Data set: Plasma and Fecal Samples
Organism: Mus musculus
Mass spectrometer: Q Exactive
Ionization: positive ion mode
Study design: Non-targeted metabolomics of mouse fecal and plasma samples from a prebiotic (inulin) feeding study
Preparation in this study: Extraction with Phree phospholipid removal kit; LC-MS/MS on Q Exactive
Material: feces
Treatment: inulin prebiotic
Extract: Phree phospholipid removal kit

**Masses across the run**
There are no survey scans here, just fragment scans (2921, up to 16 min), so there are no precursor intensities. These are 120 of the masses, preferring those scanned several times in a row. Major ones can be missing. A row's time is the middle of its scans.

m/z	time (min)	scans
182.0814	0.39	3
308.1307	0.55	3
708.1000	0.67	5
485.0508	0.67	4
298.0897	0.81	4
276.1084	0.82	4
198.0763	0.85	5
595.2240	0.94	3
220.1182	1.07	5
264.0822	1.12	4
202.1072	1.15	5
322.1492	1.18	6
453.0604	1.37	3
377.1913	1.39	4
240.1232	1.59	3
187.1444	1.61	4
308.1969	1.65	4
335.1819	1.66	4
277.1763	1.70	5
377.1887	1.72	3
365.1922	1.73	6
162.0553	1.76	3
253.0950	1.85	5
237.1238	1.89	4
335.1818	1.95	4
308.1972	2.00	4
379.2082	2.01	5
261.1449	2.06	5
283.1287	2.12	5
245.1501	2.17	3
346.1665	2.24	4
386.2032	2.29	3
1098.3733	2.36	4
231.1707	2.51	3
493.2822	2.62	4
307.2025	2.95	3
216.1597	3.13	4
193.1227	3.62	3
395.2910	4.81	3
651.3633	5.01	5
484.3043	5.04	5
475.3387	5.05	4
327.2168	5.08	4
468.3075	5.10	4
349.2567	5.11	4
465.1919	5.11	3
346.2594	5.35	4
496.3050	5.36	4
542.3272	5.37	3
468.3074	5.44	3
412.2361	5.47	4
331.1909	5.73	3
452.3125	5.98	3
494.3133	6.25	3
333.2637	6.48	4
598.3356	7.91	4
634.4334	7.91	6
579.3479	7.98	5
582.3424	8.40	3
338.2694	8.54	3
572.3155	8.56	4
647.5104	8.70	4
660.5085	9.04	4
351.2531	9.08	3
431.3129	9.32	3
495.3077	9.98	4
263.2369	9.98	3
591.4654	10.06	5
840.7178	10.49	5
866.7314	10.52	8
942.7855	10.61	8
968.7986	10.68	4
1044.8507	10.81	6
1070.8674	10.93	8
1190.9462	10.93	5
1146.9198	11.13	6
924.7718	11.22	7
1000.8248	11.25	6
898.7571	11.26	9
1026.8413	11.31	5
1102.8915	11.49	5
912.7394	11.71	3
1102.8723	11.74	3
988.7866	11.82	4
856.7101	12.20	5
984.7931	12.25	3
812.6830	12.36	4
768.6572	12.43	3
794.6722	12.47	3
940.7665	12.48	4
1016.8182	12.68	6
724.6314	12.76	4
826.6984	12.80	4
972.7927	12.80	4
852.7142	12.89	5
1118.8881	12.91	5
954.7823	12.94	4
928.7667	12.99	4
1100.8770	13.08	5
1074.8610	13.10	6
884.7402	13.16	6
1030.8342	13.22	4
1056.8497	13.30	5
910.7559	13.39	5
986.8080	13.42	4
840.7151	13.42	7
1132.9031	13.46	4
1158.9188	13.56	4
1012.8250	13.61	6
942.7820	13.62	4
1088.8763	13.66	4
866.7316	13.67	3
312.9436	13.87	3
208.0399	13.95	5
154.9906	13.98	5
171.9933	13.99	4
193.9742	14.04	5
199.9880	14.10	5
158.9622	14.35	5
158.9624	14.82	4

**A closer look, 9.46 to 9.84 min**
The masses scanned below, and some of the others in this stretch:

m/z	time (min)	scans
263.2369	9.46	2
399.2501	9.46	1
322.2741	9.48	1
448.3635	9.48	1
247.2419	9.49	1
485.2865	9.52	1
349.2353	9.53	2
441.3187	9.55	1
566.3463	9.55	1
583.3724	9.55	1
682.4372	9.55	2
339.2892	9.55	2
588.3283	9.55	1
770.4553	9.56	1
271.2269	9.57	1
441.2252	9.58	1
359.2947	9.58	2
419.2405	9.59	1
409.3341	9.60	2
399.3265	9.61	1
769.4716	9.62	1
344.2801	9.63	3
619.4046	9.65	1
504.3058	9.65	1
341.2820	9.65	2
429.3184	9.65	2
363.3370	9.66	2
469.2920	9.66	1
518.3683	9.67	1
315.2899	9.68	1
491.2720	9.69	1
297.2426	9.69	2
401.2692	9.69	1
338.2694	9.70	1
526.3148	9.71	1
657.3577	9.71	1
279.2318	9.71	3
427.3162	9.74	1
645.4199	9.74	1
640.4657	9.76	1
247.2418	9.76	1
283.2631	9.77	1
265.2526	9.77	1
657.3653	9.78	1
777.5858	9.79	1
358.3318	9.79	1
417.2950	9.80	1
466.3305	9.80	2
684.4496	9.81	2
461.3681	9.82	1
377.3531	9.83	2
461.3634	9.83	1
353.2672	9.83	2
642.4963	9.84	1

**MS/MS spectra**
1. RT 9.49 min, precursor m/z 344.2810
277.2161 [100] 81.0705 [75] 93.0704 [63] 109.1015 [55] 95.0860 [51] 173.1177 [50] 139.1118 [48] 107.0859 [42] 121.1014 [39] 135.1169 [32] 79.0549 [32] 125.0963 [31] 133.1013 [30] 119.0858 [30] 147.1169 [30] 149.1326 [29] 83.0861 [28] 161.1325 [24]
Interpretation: C19H38NO4+; most likely C19H34O4 as [M+NH4]+. No structure assigned. Class: Fatty Acyls.
Fragment ions: 79.0549 C6H7+; 81.0705 C6H9+; 83.0861 C6H11+; 93.0704 C7H9+; 95.0860 C7H11+; 107.0859 C8H11+; 109.1015 C8H13+; 119.0858 C9H11+; 121.1014 C9H13+; 125.0963 C8H13O+; 133.1013 C10H13+; 135.1169 C10H15+; 139.1118 C9H15O+; 147.1169 C11H15+; 149.1326 C11H17+; 161.1325 C12H17+; 173.1177 C9H17O3+ loss of C10H21NO; 277.2161 C18H29O2+

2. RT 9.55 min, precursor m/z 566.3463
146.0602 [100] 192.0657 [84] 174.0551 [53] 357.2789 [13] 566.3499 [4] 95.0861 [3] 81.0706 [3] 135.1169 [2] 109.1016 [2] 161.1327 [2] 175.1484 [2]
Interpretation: C34H48NO6+; most likely C34H47NO6 as [M+H]+. No structure assigned.
Fragment ions: 146.0602 C9H8NO+; 174.0551 C10H8NO2+; 192.0657 C10H10NO3+; 357.2789 C24H37O2+; 566.3499 C34H48NO6+ precursor
Possible structures for C34H47NO6 [M+H]+ (probability): 0.17 CC(CCC(=O)O)C1CCC2C3C(O)CC4CC(OC(=O)CC5C(=O)Nc6ccccc65)CCC4(C)C3CCC12C (in silico); 0.05 CC(CCC(=O)O)C1CCC2C3CC(O)C4CC(OC(=O)CC5C(=O)Nc6ccccc65)CCC4(C)C3CCC12C (in silico); 0.78 not listed

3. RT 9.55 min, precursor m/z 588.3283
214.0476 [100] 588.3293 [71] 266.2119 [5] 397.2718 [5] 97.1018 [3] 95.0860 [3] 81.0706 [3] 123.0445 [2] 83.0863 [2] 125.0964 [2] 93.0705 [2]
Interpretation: Elutes with scan 2, and together they fit one molecule, C34H47NO6, as [M+H]+ there and [M+Na]+ here. The ion is then C34H47NNaO6+.
Fragment ions: 214.0476 C10H9NNaO3+; 266.2119 C16H28NO2+; 397.2718 C24H38NaO3+ loss of C10H9NO3; 588.3293 C34H47NNaO6+ precursor

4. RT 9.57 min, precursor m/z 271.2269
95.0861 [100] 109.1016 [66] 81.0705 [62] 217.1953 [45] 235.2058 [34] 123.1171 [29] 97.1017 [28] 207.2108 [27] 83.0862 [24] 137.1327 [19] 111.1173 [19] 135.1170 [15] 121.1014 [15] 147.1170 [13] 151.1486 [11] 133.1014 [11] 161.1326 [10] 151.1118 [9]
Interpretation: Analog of 12-Hydroxy lauric acid (O=C(O)CCCCCCCCCCCO); mass difference +54.0470, +C4H6. Ion C16H31O3+, neutral C16H30O3. The formula is firmer than the structure.
Fragment ions: 81.0705 C6H9+ loss of C10H22O3; 83.0862 C6H11+ loss of C10H20O3; 95.0861 C7H11+ loss of C9H20O3; 97.1017 C7H13+ loss of C9H18O3; 109.1016 C8H13+ loss of C8H18O3; 111.1173 C8H15+ loss of C8H16O3; 121.1014 C9H13+; 123.1171 C9H15+ loss of C7H16O3; 133.1014 C10H13+; 135.1170 C10H15+; 137.1327 C10H17+ loss of C6H14O3; 147.1170 C11H15+; 151.1486 C11H19+ loss of C5H12O3; 217.1953 C16H25+ loss of 3 H2O; 235.2058 C16H27O+ loss of 2 H2O

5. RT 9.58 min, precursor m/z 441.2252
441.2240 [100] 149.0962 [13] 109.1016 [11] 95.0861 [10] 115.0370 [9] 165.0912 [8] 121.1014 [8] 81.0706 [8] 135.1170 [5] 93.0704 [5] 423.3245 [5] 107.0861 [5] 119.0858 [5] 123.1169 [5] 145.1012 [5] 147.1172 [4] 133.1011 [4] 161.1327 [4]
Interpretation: Ion formula probably C24H34NaO6+.
Fragment ions: 81.0706 C6H9+; 93.0704 C7H9+; 95.0861 C7H11+; 107.0861 C8H11+; 109.1016 C8H13+; 115.0370 C3H8NaO3+; 119.0858 C9H11+; 121.1014 C9H13+; 123.1169 C9H15+; 133.1011 C10H13+; 135.1170 C10H15+; 145.1012 C11H13+; 147.1172 C11H15+; 149.0962 C10H13O+; 161.1327 C12H17+; 165.0912 C10H13O2+; 441.2240 C24H34NaO6+ precursor

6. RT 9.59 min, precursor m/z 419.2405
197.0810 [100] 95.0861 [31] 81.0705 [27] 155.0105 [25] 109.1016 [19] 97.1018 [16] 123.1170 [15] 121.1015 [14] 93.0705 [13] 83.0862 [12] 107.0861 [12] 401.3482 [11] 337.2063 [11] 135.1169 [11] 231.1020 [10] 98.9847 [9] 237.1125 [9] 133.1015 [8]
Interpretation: Ion formula C24H35O6+; adduct and structure open. Class: Prenol lipids.
Fragment ions: 81.0705 C6H9+; 83.0862 C6H11+; 93.0705 C7H9+; 95.0861 C7H11+; 97.1018 C7H13+; 107.0861 C8H11+; 109.1016 C8H13+; 121.1015 C9H13+; 123.1170 C9H15+; 133.1015 C10H13+; 135.1169 C10H15+; 197.0810 C10H13O4+; 231.1020 C14H15O3+ loss of C10H20O3; 237.1125 C13H17O4+ loss of C11H18O2

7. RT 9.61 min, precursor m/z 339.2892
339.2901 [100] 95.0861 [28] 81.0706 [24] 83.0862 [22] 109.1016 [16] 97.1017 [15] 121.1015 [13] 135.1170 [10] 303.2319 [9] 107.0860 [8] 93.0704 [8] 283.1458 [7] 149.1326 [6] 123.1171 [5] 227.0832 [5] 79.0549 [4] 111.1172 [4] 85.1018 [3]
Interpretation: Ion formula C21H39O3+; adduct and structure open. Class: Glycerolipids.
Fragment ions: 79.0549 C6H7+; 81.0706 C6H9+; 83.0862 C6H11+; 85.1018 C6H13+; 93.0704 C7H9+; 95.0861 C7H11+; 97.1017 C7H13+; 107.0860 C8H11+; 109.1016 C8H13+; 111.1172 C8H15+; 121.1015 C9H13+; 123.1171 C9H15+; 135.1170 C10H15+; 149.1326 C11H17+ loss of C10H22O3; 339.2901 C21H39O3+ precursor

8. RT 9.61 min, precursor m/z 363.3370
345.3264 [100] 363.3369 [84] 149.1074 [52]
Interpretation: C23H43N2O+; most likely C23H42N2O as [M+H]+. No structure assigned.
Fragment ions: 149.1074 C9H13N2+; 345.3264 C23H41N2+ loss of H2O; 363.3369 C23H43N2O+ precursor

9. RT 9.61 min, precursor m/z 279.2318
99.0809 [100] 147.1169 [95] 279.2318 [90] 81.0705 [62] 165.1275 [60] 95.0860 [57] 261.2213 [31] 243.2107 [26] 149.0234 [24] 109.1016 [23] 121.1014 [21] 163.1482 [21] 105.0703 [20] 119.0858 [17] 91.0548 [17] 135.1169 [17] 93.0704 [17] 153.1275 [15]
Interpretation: Ion formula C18H31O2+; adduct and structure open.
Fragment ions: 81.0705 C6H9+ loss of C12H22O2; 91.0548 C7H7+ loss of C11H24O2; 93.0704 C7H9+ loss of C11H22O2; 95.0860 C7H11+ loss of C11H20O2; 99.0809 C6H11O+ loss of C12H20O; 105.0703 C8H9+ loss of C10H22O2; 109.1016 C8H13+ loss of C10H18O2; 119.0858 C9H11+ loss of C9H20O2; 121.1014 C9H13+ loss of C9H18O2; 135.1169 C10H15+ loss of C8H16O2; 147.1169 C11H15+ loss of C7H16O2; 153.1275 C10H17O+ loss of C8H14O; 163.1482 C12H19+ loss of C6H12O2; 165.1275 C11H17O+ loss of C7H14O; 243.2107 C18H27+ loss of 2 H2O; 261.2213 C18H29O+ loss of H2O; 279.2318 C18H31O2+ precursor

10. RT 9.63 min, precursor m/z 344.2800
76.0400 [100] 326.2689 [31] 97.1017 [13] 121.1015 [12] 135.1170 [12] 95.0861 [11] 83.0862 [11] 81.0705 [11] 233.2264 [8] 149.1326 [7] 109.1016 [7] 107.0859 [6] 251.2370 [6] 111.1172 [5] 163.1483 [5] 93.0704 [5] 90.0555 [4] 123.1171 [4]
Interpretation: Ion formula C19H38NO4+; adduct and structure open. Class: Carboxylic acids and derivatives.
Fragment ions: 76.0400 C2H6NO2+; 81.0705 C6H9+; 83.0862 C6H11+; 90.0555 C3H8NO2+; 93.0704 C7H9+; 95.0861 C7H11+; 97.1017 C7H13+; 107.0859 C8H11+; 109.1016 C8H13+; 111.1172 C8H15+; 121.1015 C9H13+; 135.1170 C10H15+; 149.1326 C11H17+; 163.1483 C12H19+; 233.2264 C17H29+; 251.2370 C17H31O+ loss of C2H7NO3; 326.2689 C19H36NO3+ loss of H2O

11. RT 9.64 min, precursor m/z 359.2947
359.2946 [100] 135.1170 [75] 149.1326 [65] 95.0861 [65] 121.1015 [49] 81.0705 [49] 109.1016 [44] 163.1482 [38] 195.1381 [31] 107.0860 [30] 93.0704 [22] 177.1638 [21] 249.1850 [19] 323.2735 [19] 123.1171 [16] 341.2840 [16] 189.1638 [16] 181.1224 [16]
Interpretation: [M+H-H2O]+, C24H40O3, CC(CCC(=O)O)C1CCC2C3CCC4CC(O)CCC4(C)C3CCC12C, Lithocholic acid [level 2]. (Lipids and lipid-like molecules > Steroids and steroid derivatives).
Fragment ions: 81.0705 C6H9+; 93.0704 C7H9+; 95.0861 C7H11+; 107.0860 C8H11+; 109.1016 C8H13+; 121.1015 C9H13+; 123.1171 C9H15+; 135.1170 C10H15+; 149.1326 C11H17+; 163.1482 C12H19+ loss of C12H20O2; 177.1638 C13H21+ loss of C11H18O2; 181.1224 C11H17O2+ loss of C13H22; 189.1638 C14H21+ loss of C10H18O2; 195.1381 C12H19O2+ loss of C12H20; 249.1850 C16H25O2+ loss of C8H14; 323.2735 C24H35+ loss of 2 H2O; 341.2840 C24H37O+ loss of H2O; 359.2946 C24H39O2+ precursor

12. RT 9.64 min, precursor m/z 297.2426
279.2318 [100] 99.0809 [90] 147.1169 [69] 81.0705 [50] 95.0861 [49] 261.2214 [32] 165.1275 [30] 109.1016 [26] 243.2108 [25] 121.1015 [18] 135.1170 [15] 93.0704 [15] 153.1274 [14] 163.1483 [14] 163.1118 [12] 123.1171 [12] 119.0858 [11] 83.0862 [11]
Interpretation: Ion formula C18H33O3+; adduct and structure open.
Fragment ions: 81.0705 C6H9+; 83.0862 C6H11+; 93.0704 C7H9+; 95.0861 C7H11+; 99.0809 C6H11O+ loss of C12H22O2; 109.1016 C8H13+ loss of C10H20O3; 119.0858 C9H11+; 121.1015 C9H13+ loss of C9H20O3; 123.1171 C9H15+ loss of C9H18O3; 135.1170 C10H15+ loss of C8H18O3; 147.1169 C11H15+; 153.1274 C10H17O+ loss of C8H16O2; 163.1118 C11H15O+; 163.1483 C12H19+ loss of C6H14O3; 165.1275 C11H17O+ loss of C7H16O2; 243.2108 C18H27+ loss of 3 H2O; 261.2214 C18H29O+ loss of 2 H2O; 279.2318 C18H31O2+ loss of H2O

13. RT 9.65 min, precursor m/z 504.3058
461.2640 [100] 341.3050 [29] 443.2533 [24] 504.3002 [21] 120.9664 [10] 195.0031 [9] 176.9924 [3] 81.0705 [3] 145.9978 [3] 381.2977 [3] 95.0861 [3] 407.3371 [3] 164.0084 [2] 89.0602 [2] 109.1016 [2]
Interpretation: Lipid LPE 18:0 (C23H48NO7P, [M+Na]+), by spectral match. Belongs to lysophosphatidylethanolamine.
Fragment ions: 145.9978 C2H6NNaO3P+; 164.0084 C2H8NNaO4P+; 176.9924 C3H7NaO5P+; 195.0031 C3H9NaO6P+; 341.3050 C21H41O3+ loss of C2H7NNaO4P; 381.2977 C21H42NaO4+ loss of C2H6NO3P; 443.2533 C21H41NaO6P+ loss of C2H7NO; 461.2640 C21H43NaO7P+ loss of C2H5N

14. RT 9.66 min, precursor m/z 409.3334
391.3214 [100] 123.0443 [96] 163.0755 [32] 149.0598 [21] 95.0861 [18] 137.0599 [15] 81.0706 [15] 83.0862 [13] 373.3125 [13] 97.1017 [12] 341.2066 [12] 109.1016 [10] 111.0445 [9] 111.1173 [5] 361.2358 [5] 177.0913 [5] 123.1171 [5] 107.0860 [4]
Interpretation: C25H45O4+; most likely C25H44O4 as [M+H]+. No structure assigned. Class: Fatty Acyls.
Fragment ions: 81.0706 C6H9+; 83.0862 C6H11+; 95.0861 C7H11+; 97.1017 C7H13+; 107.0860 C8H11+; 109.1016 C8H13+; 111.0445 C6H7O2+; 111.1173 C8H15+; 123.0443 C7H7O2+; 123.1171 C9H15+; 137.0599 C8H9O2+; 149.0598 C9H9O2+; 163.0755 C10H11O2+; 177.0913 C11H13O2+; 373.3125 C25H41O2+ loss of 2 H2O; 391.3214 C25H43O3+ loss of H2O

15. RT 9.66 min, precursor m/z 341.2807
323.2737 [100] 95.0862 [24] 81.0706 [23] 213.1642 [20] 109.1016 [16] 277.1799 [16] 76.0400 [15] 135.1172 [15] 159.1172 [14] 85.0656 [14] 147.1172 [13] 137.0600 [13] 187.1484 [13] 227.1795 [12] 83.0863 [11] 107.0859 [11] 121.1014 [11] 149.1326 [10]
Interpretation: Fragments with one fitting formula: 149.1326 C11H17+, 147.1172 C11H15+, 135.1172 C10H15+, 121.1014 C9H13+, 109.1016 C8H13+, 107.0859 C8H11+, 95.0862 C7H11+, 85.0656 C5H9O+, 83.0863 C6H11+, 81.0706 C6H9+, 76.0400 C2H6NO2+. No confident formula. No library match.

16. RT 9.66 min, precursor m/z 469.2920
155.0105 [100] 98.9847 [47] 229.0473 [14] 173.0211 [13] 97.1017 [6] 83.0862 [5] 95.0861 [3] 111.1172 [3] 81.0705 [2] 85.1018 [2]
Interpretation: [M+H]+ of LPG O-16:1, C22H45O8P.
Fragment ions: 83.0862 C6H11+; 97.1017 C7H13+; 98.9847 H4O4P+; 155.0105 C3H8O5P+; 173.0211 C3H10O6P+; 229.0473 C6H14O7P+

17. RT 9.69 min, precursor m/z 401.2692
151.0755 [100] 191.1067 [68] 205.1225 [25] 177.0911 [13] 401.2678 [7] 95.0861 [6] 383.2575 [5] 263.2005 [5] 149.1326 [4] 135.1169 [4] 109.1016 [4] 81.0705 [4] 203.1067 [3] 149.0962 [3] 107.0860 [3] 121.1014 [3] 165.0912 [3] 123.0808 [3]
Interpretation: [M+H]+ of C25H36O4; best candidate, uncertain: 11'-carboxy-gamma-tocotrienol, CC(=CCCC1(C)CCc2cc(O)c(C)c(C)c2O1)CCC=C(C)CCC(=O)O. Class: Prenol lipids.
Fragment ions: 95.0861 C7H11+; 109.1016 C8H13+; 135.1169 C10H15+; 149.1326 C11H17+; 151.0755 C9H11O2+; 177.0911 C11H13O2+; 191.1067 C12H15O2+; 205.1225 C13H17O2+ loss of C12H20O2; 263.2005 C17H27O2+ loss of C8H10O2; 383.2575 C25H35O3+ loss of H2O; 401.2678 C25H37O4+ precursor
Possible structures for C25H36O4 [M+H]+ (probability): 0.58 11'-carboxy-gamma-tocotrienol, CC(=CCCC1(C)CCc2cc(O)c(C)c(C)c2O1)CCC=C(C)CCC(=O)O; 0.42 not listed

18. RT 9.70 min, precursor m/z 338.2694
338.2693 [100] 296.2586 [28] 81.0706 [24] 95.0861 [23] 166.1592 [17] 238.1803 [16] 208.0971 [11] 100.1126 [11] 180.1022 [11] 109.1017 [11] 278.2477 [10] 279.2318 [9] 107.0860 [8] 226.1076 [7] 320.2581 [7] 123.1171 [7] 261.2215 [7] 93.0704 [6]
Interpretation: Ion formula C20H36NO3+; adduct and structure open.
Fragment ions: 81.0706 C6H9+; 93.0704 C7H9+; 95.0861 C7H11+; 100.1126 C6H14N+; 107.0860 C8H11+; 109.1017 C8H13+; 123.1171 C9H15+; 166.1592 C11H20N+ loss of C9H16O3; 180.1022 C10H14NO2+ loss of C10H22O; 238.1803 C14H24NO2+ loss of C6H12O; 261.2215 C18H29O+ loss of C2H7NO2; 278.2477 C18H32NO+ loss of C2H4O2; 279.2318 C18H31O2+ loss of C2H5NO; 296.2586 C18H34NO2+ loss of C2H2O; 320.2581 C20H34NO2+ loss of H2O; 338.2693 C20H36NO3+ precursor

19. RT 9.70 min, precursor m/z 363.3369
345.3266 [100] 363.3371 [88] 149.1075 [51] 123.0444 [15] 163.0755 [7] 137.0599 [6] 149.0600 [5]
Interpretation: Ion formula probably C23H43N2O+.
Fragment ions: 149.1075 C9H13N2+; 345.3266 C23H41N2+ loss of H2O; 363.3371 C23H43N2O+ precursor

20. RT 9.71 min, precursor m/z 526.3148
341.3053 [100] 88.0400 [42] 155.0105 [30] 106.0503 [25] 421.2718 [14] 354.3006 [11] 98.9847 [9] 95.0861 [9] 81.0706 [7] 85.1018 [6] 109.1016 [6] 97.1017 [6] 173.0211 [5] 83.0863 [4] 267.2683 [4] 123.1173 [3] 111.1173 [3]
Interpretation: Tentative: LPS 18:0 (C24H48NO9P, [M+H]+). Belongs to lysophosphatidylserine.
Fragment ions: 95.0861 C7H11+; 97.1017 C7H13+; 98.9847 H4O4P+; 106.0503 C3H8NO3+; 109.1016 C8H13+; 111.1173 C8H15+; 123.1173 C9H15+; 155.0105 C3H8O5P+; 173.0211 C3H10O6P+; 267.2683 C18H35O+; 341.3053 C21H41O3+ loss of C3H8NO6P; 354.3006 C21H40NO3+ loss of C3H9O6P; 421.2718 C21H42O6P+ loss of C3H7NO3

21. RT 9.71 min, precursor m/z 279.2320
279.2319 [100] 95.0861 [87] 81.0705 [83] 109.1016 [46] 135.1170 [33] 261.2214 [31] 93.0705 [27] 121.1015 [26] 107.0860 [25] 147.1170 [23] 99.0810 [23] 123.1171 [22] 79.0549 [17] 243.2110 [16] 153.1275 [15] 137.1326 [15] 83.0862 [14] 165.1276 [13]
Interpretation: Ion formula C18H31O2+; adduct and structure open. Class: Fatty Acyls.
Fragment ions: 79.0549 C6H7+; 81.0705 C6H9+ loss of C12H22O2; 83.0862 C6H11+ loss of C12H20O2; 93.0705 C7H9+ loss of C11H22O2; 95.0861 C7H11+ loss of C11H20O2; 99.0810 C6H11O+ loss of C12H20O; 107.0860 C8H11+ loss of C10H20O2; 109.1016 C8H13+ loss of C10H18O2; 121.1015 C9H13+ loss of C9H18O2; 123.1171 C9H15+ loss of C9H16O2; 135.1170 C10H15+ loss of C8H16O2; 137.1326 C10H17+ loss of C8H14O2; 147.1170 C11H15+ loss of C7H16O2; 153.1275 C10H17O+ loss of C8H14O; 165.1276 C11H17O+ loss of C7H14O; 243.2110 C18H27+ loss of 2 H2O; 261.2214 C18H29O+ loss of H2O; 279.2319 C18H31O2+ precursor

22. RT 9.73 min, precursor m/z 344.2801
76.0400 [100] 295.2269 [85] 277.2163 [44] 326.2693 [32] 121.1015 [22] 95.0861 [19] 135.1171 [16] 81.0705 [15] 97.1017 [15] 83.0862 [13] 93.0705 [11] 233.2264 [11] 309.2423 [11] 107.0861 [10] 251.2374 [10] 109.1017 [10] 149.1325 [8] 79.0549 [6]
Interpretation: Ion formula C19H38NO4+; adduct and structure open. Class: Carboxylic acids and derivatives.
Fragment ions: 76.0400 C2H6NO2+; 79.0549 C6H7+; 81.0705 C6H9+; 83.0862 C6H11+; 93.0705 C7H9+; 95.0861 C7H11+; 97.1017 C7H13+; 107.0861 C8H11+; 109.1017 C8H13+; 121.1015 C9H13+; 135.1171 C10H15+; 149.1325 C11H17+; 233.2264 C17H29+; 251.2374 C17H31O+ loss of C2H7NO3; 277.2163 C18H29O2+; 295.2269 C18H31O3+; 309.2423 C19H33O3+ loss of H2O + NH3; 326.2693 C19H36NO3+ loss of H2O

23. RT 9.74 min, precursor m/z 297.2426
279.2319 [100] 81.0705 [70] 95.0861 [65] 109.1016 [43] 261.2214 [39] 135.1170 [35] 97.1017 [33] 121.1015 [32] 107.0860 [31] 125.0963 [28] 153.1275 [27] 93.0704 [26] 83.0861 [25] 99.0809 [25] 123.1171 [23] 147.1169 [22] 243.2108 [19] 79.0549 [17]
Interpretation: Ion formula C18H33O3+; adduct and structure open.
Fragment ions: 79.0549 C6H7+; 81.0705 C6H9+; 83.0861 C6H11+; 93.0704 C7H9+; 95.0861 C7H11+; 97.1017 C7H13+; 99.0809 C6H11O+ loss of C12H22O2; 107.0860 C8H11+ loss of C10H22O3; 109.1016 C8H13+ loss of C10H20O3; 121.1015 C9H13+ loss of C9H20O3; 123.1171 C9H15+ loss of C9H18O3; 125.0963 C8H13O+ loss of C10H20O2; 135.1170 C10H15+ loss of C8H18O3; 147.1169 C11H15+; 153.1275 C10H17O+ loss of C8H16O2; 243.2108 C18H27+ loss of 3 H2O; 261.2214 C18H29O+ loss of 2 H2O; 279.2319 C18H31O2+ loss of H2O

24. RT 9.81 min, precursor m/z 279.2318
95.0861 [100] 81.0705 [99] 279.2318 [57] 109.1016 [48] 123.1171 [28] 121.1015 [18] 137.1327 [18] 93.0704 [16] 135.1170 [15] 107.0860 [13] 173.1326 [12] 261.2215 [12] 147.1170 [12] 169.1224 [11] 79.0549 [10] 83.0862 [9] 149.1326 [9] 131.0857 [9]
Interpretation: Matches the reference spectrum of FA 18:3: C18H30O2, ion [M+H]+. Class: fatty acid.
Fragment ions: 79.0549 C6H7+; 81.0705 C6H9+ loss of C12H22O2; 83.0862 C6H11+ loss of C12H20O2; 93.0704 C7H9+ loss of C11H22O2; 95.0861 C7H11+ loss of C11H20O2; 107.0860 C8H11+ loss of C10H20O2; 109.1016 C8H13+ loss of C10H18O2; 121.1015 C9H13+ loss of C9H18O2; 123.1171 C9H15+ loss of C9H16O2; 131.0857 C10H11+; 135.1170 C10H15+ loss of C8H16O2; 137.1327 C10H17+ loss of C8H14O2; 147.1170 C11H15+ loss of C7H16O2; 149.1326 C11H17+ loss of C7H14O2; 261.2215 C18H29O+ loss of H2O; 279.2318 C18H31O2+ precursor

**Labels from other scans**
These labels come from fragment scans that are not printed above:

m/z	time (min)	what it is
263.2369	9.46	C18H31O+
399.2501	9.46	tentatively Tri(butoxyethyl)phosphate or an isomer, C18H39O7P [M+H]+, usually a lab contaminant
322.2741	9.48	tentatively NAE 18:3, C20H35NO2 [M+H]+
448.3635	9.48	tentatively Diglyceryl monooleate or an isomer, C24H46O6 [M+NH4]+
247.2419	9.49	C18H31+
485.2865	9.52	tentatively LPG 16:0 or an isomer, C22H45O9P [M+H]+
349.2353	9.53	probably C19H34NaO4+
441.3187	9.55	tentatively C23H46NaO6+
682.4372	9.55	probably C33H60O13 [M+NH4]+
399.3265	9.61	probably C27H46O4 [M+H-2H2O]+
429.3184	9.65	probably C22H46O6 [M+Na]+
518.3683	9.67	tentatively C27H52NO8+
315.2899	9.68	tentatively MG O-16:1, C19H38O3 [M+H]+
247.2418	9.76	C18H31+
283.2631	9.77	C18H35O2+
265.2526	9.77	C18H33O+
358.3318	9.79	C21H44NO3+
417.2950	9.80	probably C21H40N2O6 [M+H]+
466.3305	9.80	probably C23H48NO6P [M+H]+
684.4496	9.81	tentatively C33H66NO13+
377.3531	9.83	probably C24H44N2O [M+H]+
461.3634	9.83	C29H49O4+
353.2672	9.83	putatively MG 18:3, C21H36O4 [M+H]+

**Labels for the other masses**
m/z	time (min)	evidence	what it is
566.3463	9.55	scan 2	probably C34H47NO6 [M+H]+
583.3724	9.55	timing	probably [M+NH4]+ of the molecule that gives 566.3463 (C34H47NO6)
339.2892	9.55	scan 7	C21H39O3+
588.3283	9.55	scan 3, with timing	probably [M+Na]+ of the molecule that gives 566.3463 (C34H47NO6)
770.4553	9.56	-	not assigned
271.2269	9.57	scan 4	C16H31O3+
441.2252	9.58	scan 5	tentatively C24H34NaO6+
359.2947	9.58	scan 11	putatively Lithocholic acid, C24H40O3 [M+H-H2O]+
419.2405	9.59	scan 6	C24H35O6+
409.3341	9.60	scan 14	probably C25H44O4 [M+H]+
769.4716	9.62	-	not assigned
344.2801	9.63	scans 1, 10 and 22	probably C19H34O4 [M+NH4]+
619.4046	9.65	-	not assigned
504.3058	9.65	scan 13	putatively LPE 18:0, C23H48NO7P [M+Na]+
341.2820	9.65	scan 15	not assigned
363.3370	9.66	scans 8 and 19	probably C23H42N2O [M+H]+
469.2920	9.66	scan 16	LPG O-16:1, C22H45O8P [M+H]+
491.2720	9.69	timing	probably [M+Na]+ of the molecule that gives 469.2920 (LPG O-16:1)
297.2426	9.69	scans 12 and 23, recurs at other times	C18H33O3+ (perhaps background, or a peak's tail)
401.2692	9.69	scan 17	tentatively 11'-carboxy-gamma-tocotrienol, C25H36O4 [M+H]+
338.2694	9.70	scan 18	C20H36NO3+
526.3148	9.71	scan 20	tentatively LPS 18:0 or an isomer, C24H48NO9P [M+H]+
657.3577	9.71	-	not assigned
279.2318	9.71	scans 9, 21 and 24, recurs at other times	putatively FA 18:3, C18H30O2 [M+H]+ (perhaps background, or a peak's tail)
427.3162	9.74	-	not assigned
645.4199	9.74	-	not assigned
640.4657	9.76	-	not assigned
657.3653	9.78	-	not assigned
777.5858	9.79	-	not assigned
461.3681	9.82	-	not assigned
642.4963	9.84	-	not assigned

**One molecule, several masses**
- At 9.55 min, 3 masses probably come from one molecule, C34H47NO6: 566.3463 [M+H]+, 588.3283 [M+Na]+ and 583.3724 [M+NH4]+.
- At 9.66 min, 2 masses probably come from one molecule, LPG O-16:1 (C22H45O8P): 469.2920 [M+H]+ and 491.2720 [M+Na]+.